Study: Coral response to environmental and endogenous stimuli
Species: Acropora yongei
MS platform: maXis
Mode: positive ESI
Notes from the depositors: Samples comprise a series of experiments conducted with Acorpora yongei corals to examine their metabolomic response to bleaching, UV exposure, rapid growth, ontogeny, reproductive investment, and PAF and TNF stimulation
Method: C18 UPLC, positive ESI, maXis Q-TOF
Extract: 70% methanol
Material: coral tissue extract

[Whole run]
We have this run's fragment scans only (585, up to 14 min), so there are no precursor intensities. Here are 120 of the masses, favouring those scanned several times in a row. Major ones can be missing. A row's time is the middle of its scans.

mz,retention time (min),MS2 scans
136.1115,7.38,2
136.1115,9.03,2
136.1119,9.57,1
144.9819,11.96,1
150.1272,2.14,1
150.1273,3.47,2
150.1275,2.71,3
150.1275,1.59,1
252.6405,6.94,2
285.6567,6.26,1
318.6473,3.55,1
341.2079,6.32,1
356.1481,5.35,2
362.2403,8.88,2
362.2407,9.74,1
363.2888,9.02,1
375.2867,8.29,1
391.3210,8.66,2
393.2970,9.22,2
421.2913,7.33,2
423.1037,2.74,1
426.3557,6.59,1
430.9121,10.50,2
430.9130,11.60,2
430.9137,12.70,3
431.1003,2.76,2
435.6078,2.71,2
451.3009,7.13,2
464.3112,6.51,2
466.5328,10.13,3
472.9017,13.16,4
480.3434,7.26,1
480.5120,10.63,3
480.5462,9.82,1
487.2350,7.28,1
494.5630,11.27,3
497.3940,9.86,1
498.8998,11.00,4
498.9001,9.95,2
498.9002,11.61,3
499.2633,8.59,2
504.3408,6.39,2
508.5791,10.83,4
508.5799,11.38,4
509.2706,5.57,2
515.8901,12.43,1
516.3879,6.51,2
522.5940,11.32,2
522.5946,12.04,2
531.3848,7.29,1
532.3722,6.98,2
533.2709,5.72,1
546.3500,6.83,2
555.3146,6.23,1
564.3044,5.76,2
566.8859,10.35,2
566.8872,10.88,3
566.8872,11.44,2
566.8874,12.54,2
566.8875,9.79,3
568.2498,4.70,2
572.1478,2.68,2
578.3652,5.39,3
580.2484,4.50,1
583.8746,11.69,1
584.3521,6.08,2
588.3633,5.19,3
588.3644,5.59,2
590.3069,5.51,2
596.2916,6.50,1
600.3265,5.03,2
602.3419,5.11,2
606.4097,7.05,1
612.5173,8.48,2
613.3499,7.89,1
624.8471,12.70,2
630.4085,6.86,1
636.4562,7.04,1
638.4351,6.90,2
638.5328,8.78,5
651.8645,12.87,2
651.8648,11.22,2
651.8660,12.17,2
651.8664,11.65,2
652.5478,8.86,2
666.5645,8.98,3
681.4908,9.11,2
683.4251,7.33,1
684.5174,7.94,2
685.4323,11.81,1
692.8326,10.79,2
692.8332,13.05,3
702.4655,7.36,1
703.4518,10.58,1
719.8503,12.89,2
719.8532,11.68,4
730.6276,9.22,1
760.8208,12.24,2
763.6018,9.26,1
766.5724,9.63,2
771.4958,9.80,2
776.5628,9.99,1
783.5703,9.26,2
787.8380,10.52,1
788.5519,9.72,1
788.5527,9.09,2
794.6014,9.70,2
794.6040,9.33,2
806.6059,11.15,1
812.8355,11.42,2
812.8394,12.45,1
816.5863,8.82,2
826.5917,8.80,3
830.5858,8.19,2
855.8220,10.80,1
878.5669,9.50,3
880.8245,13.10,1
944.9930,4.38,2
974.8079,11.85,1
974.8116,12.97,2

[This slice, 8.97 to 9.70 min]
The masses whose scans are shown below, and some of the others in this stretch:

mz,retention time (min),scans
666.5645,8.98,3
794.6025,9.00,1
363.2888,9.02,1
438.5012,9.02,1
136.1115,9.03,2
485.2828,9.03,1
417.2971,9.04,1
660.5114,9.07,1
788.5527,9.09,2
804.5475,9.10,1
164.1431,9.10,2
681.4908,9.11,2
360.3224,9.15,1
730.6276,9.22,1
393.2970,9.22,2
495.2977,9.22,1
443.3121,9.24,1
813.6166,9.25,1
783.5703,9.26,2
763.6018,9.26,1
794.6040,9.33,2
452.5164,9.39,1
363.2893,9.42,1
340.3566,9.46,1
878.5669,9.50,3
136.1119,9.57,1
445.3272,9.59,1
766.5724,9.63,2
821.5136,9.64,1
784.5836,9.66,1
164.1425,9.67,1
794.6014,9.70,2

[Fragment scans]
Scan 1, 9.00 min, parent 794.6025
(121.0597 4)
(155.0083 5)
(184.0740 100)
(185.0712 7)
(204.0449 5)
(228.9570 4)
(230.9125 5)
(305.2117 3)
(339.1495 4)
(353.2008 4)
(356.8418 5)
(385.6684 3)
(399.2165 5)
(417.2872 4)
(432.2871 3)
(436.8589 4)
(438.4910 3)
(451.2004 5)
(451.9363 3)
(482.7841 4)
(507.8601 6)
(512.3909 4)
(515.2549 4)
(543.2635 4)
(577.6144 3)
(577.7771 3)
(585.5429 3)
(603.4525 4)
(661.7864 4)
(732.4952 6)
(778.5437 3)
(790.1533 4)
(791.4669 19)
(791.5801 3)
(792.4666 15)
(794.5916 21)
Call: Likely formula C46H84NO7P ([M+H]+, ion C46H85NO7P+).

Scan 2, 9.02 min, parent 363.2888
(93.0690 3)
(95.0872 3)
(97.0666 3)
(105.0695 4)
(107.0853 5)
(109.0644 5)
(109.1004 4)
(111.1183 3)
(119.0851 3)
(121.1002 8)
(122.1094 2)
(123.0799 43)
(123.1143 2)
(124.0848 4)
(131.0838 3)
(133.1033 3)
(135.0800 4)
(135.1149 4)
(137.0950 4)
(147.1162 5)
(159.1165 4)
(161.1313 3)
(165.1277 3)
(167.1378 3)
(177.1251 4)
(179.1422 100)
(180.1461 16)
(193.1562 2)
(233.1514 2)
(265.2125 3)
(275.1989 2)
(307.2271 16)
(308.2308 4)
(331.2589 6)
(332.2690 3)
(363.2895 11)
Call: [M+H]+ of C23H38O3; a weak lead is methyl 11-(3,4-dimethyl-5-pentylfuran-2-yl)undec-10-enoate, CCCCCc1oc(C=CCCCCCCCCC(=O)OC)c(C)c1C or something close to it.
Peak formulas, by exact mass: 105.0695 = C8H9+; 107.0853 = C8H11+; 109.0644 = C7H9O+; 121.1002 = C9H13+; 123.0799 = C8H11O+; 147.1162 = C11H15+; 159.1165 = C12H15+; 179.1422 = C12H19O+ loss of C11H20O2; 307.2271 = C19H31O3+ loss of C4H8; 363.2895 = precursor
Chance of each structure for C23H38O3 [M+H]+: methyl 11-(3,4-dimethyl-5-pentylfuran-2-yl)undec-10-enoate, CCCCCc1oc(C=CCCCCCCCCC(=O)OC)c(C)c1C: 0.33; not listed: 0.67

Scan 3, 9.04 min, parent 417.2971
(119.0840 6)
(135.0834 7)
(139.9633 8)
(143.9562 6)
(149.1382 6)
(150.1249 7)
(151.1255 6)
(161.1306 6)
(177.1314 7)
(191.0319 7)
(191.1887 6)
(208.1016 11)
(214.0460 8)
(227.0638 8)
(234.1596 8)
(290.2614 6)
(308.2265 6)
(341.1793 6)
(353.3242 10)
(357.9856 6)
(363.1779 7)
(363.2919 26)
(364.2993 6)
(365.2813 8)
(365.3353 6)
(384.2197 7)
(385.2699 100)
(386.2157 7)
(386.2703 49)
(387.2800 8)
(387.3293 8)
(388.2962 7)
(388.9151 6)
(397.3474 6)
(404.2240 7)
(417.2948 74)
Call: Likely formula C24H42O4 ([M+Na]+, ion C24H42NaO4+). A better scan would help confirm this.
Peak formulas, by exact mass: 363.2919 = C23H39O3+ loss of CH3NaO; 385.2699 = C23H38NaO3+ loss of CH4O; 417.2948 = precursor

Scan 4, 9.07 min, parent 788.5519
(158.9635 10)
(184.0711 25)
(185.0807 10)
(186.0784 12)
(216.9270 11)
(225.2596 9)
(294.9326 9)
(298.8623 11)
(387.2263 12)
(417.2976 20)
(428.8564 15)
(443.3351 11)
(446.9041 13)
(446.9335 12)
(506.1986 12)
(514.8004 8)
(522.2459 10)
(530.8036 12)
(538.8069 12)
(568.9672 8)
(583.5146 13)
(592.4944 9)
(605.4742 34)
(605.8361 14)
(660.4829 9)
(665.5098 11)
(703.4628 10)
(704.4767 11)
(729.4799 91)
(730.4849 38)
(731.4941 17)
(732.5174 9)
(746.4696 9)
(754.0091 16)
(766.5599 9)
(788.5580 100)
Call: A weak lead: PC O-36:5, C44H80NO7P, [M+Na]+. Another ion of the same compound would help confirm this.
Peak formulas, by exact mass: 185.0807 = C9H13O4+; 225.2596 = C16H33+; 703.4628 = C39H69NaO7P+ loss of C5H11N; 729.4799 = C41H71NaO7P+ loss of C3H9N; 731.4941 = C41H73NaO7P+ loss of C3H7N; 788.5580 = precursor

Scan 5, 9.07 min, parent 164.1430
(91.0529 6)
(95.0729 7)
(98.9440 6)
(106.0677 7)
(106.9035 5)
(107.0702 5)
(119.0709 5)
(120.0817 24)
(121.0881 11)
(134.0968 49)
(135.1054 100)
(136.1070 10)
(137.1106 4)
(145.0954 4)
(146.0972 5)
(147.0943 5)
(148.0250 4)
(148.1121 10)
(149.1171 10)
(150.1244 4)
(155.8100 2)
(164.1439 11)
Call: Likely formula C11H17N ([M+H]+, ion C11H18N+).
Peak formulas, by exact mass: 91.0529 = C7H7+ loss of C4H11N; 120.0817 = C8H10N+ loss of C3H8; 134.0968 = C9H12N+ loss of C2H6; 148.1121 = C10H14N+ loss of CH4; 164.1439 = precursor

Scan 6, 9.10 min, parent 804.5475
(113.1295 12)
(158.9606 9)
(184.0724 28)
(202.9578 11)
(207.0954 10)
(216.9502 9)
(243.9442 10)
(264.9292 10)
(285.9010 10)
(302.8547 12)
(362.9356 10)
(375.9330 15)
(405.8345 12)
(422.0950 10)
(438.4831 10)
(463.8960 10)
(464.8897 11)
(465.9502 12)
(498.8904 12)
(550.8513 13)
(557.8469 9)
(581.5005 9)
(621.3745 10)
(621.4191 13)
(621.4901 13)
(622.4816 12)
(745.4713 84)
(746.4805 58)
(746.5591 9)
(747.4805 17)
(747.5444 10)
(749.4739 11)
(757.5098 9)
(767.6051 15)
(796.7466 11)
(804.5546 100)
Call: A weak lead: PC 36:4, C44H80NO8P, [M+Na]+. Another ion of the same compound would help confirm this.
Peak formulas, by exact mass: 216.9502 = C4H3NaO7P+; 745.4713 = C41H71NaO8P+ loss of C3H9N; 746.4805 = C40H70NNaO8P+ loss of C4H10; 757.5098 = C43H75NaO7P+ loss of CH5NO; 804.5546 = precursor

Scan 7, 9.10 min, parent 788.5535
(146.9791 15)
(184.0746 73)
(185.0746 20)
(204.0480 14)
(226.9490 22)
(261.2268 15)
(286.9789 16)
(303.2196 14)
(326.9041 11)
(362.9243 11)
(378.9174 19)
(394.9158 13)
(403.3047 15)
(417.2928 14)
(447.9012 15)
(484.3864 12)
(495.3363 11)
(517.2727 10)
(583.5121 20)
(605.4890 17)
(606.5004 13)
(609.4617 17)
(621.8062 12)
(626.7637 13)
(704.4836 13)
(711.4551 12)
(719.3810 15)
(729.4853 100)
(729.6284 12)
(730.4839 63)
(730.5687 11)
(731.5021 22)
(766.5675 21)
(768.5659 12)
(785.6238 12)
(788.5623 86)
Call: A weak lead: PC O-36:5, C44H80NO7P, [M+Na]+. Another ion of the same compound would help confirm this.
Peak formulas, by exact mass: 517.2727 = C27H43NaO6P+; 729.4853 = C41H71NaO7P+ loss of C3H9N; 730.4839 = C40H70NNaO7P+ loss of C4H10; 731.5021 = C41H73NaO7P+ loss of C3H7N; 788.5623 = precursor

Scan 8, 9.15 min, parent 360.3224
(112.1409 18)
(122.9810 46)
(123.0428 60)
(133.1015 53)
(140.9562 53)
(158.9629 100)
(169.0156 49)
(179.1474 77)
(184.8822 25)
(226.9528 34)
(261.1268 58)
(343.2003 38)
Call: Ion formula probably C22H43NNaO+. Another ion of the same compound would help confirm this. Much of the strong signal is not assigned to this ion.

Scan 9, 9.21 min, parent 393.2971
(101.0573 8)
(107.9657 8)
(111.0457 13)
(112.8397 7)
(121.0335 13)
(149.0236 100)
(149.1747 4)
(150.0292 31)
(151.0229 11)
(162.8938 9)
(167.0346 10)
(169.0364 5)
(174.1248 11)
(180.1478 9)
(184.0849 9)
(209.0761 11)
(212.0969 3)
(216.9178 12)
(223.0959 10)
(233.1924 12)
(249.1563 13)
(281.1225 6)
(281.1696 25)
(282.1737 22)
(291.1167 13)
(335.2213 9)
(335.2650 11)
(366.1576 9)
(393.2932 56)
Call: Ion formula C22H42NaO4+; adduct and structure open. A better scan would help confirm this.

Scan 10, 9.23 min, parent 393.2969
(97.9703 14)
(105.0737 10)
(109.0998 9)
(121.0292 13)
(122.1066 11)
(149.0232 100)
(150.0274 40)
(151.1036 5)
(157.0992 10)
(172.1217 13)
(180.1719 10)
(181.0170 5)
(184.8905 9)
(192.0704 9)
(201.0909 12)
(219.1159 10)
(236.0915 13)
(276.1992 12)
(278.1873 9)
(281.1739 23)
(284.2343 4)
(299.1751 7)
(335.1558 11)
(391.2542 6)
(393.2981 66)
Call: Ion formula C22H42NaO4+; adduct and structure open. A better scan would help confirm this.

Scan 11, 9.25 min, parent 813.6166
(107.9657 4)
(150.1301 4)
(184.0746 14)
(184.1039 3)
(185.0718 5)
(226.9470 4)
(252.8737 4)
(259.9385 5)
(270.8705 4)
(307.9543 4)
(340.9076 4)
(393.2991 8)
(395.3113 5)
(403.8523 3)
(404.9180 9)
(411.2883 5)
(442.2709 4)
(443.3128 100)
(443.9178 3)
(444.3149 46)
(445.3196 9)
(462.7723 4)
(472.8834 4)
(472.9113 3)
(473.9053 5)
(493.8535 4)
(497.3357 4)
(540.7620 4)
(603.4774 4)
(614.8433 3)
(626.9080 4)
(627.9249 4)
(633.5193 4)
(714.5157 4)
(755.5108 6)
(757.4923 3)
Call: Ion formula probably C45H86N2O8P+. Another ion of the same compound would help confirm this.

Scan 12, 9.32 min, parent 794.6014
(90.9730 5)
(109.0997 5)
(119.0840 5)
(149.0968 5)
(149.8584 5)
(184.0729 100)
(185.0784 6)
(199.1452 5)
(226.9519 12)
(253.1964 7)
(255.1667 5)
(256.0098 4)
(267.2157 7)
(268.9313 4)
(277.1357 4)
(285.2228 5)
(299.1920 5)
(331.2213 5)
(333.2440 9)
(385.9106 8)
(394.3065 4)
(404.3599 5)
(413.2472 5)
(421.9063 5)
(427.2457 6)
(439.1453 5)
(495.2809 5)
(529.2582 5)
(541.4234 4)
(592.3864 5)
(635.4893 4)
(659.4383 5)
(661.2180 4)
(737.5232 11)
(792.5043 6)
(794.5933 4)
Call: Probably PC O-38:5, C46H84NO7P, as [M+H]+.
Peak formulas, by exact mass: 109.0997 = C8H13+; 119.0840 = C9H11+; 149.0968 = C10H13O+; 184.0729 = C5H15NO4P+; 253.1964 = C19H25+; 285.2228 = C20H29O+; 333.2440 = C21H33O3+

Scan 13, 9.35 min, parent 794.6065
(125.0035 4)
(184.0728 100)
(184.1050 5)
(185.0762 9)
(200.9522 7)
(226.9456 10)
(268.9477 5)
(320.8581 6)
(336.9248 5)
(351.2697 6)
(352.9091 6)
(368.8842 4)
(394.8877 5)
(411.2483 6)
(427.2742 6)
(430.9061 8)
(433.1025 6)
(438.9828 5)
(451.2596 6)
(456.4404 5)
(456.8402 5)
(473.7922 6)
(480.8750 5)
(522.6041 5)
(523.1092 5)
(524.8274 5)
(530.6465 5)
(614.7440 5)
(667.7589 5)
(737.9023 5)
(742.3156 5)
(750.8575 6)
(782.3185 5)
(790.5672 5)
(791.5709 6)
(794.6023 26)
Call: Likely formula C46H84NO7P ([M+H]+, ion C46H85NO7P+). Likely class: Glycerophospholipids.
Peak formulas, by exact mass: 184.0728 = C5H15NO4P+; 451.2596 = C25H40O5P+; 456.4404 = C28H58NO3+; 794.6023 = precursor

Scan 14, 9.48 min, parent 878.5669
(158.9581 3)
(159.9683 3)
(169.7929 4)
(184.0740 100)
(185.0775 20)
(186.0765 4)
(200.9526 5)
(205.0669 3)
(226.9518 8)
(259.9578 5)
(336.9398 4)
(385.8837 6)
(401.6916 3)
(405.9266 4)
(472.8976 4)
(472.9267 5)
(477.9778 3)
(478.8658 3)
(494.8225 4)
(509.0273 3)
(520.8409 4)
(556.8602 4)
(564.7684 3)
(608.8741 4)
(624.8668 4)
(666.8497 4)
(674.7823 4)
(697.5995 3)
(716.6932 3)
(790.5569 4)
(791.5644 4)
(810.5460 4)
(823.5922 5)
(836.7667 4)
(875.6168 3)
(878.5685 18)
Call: Probably PC 44:12, C52H80NO8P, as [M+H]+. A better scan would help confirm this.
Peak formulas, by exact mass: 810.5460 = C48H77NO7P+ loss of C4H4O; 878.5685 = precursor

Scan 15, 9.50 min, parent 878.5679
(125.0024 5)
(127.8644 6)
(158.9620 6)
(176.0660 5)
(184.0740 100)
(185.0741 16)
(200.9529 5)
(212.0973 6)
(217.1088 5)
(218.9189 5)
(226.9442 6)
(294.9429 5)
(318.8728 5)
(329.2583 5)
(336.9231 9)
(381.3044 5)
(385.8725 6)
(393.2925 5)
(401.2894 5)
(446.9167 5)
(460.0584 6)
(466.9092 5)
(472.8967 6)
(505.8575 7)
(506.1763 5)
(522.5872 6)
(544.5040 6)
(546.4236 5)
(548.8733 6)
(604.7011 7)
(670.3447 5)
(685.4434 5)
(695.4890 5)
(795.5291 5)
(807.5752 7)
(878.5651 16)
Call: Probably PC 44:11;O, C52H82NO9P, as [M+H-H2O]+.
Peak formulas, by exact mass: 217.1088 = C10H17O5+; 670.3447 = C37H53NO8P+; 795.5291 = C48H76O7P+ loss of C4H5NO; 878.5651 = precursor

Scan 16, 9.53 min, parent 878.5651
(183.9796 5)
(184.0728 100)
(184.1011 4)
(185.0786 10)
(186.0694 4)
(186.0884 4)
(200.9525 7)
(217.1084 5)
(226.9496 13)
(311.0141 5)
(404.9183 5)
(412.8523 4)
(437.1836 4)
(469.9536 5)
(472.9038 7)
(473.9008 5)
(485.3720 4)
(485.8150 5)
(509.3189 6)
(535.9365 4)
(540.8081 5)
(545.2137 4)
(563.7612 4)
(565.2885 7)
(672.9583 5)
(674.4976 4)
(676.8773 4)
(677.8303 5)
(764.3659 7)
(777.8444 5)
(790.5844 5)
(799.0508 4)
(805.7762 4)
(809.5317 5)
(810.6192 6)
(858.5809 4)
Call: Probably PC 44:12, C52H80NO8P, as [M+H]+. A better scan would help confirm this.
Peak formulas, by exact mass: 184.0728 = C5H15NO4P+; 217.1084 = C10H17O5+; 565.2885 = C30H46O8P+; 790.5844 = C50H81NO4P+ loss of C2O4

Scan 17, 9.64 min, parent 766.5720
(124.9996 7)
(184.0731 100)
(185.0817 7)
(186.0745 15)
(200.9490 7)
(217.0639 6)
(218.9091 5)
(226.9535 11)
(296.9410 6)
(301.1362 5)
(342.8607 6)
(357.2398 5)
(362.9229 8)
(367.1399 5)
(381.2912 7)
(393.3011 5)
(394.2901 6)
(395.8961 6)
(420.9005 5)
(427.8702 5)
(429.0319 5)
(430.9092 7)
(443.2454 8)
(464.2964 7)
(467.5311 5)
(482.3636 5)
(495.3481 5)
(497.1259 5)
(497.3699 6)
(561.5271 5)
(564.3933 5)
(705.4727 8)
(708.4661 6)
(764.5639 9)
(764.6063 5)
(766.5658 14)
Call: Ion formula C44H81NO7P+; adduct and structure open.
Peak formulas, by exact mass: 124.9996 = C2H6O4P+; 184.0731 = C5H15NO4P+; 185.0817 = C9H13O4+; 186.0745 = C8H12NO4+; 393.3011 = C24H41O4+; 482.3636 = C24H53NO6P+; 495.3481 = C25H52O7P+; 561.5271 = C37H69O3+

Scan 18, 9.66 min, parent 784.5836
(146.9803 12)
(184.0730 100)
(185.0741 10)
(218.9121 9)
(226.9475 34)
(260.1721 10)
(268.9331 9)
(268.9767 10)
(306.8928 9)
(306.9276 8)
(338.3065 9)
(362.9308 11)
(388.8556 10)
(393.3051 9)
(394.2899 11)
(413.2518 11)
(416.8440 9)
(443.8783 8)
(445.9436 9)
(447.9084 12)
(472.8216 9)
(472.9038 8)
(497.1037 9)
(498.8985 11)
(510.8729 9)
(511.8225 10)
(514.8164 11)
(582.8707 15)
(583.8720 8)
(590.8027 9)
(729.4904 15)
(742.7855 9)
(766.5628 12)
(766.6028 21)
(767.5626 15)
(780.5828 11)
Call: Likely formula C44H82NO8P ([M+H]+, ion C44H83NO8P+).

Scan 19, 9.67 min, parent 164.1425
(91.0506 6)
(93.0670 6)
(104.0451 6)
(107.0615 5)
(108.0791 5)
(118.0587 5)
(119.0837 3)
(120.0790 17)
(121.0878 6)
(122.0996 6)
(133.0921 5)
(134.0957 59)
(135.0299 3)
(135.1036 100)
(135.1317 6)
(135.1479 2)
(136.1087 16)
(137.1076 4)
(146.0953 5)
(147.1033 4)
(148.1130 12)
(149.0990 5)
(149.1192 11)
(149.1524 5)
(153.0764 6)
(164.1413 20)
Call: Likely formula C11H17N ([M+H]+, ion C11H18N+). A better scan would help confirm this.
Peak formulas, by exact mass: 108.0791 = C7H10N+ loss of C4H8; 120.0790 = C8H10N+ loss of C3H8; 134.0957 = C9H12N+ loss of C2H6; 148.1130 = C10H14N+ loss of CH4

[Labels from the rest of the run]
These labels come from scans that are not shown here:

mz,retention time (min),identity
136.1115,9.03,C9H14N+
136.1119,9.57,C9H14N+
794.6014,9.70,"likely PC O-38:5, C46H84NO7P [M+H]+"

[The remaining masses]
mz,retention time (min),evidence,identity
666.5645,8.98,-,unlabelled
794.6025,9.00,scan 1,probably C46H84NO7P [M+H]+
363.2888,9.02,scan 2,"tentatively methyl 11-(3,4-dimethyl-5-pentylfuran-2-yl)undec-10-enoate or an isomer, C23H38O3 [M+H]+"
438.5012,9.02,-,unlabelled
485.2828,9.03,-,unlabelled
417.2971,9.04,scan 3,probably C24H42O4 [M+Na]+
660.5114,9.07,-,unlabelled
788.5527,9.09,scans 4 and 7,"tentatively PC O-36:5, C44H80NO7P [M+Na]+"
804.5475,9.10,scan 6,"tentatively PC 36:4, C44H80NO8P [M+Na]+"
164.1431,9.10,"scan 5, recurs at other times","probably C11H17N [M+H]+ (perhaps background, or a peak's tail)"
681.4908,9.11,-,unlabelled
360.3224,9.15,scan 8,tentatively C22H43NNaO+ (the spectrum may be mixed)
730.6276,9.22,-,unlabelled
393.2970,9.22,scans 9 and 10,probably C22H42NaO4+
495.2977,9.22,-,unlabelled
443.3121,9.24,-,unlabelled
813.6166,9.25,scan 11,tentatively C45H86N2O8P+
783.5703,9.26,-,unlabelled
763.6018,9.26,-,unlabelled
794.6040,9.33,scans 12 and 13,"likely PC O-38:5, C46H84NO7P [M+H]+"
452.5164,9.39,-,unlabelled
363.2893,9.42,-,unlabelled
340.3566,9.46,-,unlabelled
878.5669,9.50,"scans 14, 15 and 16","likely PC 44:12, C52H80NO8P [M+H]+"
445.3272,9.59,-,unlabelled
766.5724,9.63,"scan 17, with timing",probably [M+H-H2O]+ of the molecule that gives 784.5836 (C44H82NO8P)
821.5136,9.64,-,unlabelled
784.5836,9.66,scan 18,probably C44H82NO8P [M+H]+
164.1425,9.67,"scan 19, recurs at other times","probably C11H17N [M+H]+ (perhaps background, or a peak's tail)"

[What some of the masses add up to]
- At 9.66 min, 2 masses probably come from one molecule, C44H82NO8P: 784.5836 [M+H]+ and 766.5724 [M+H-H2O]+.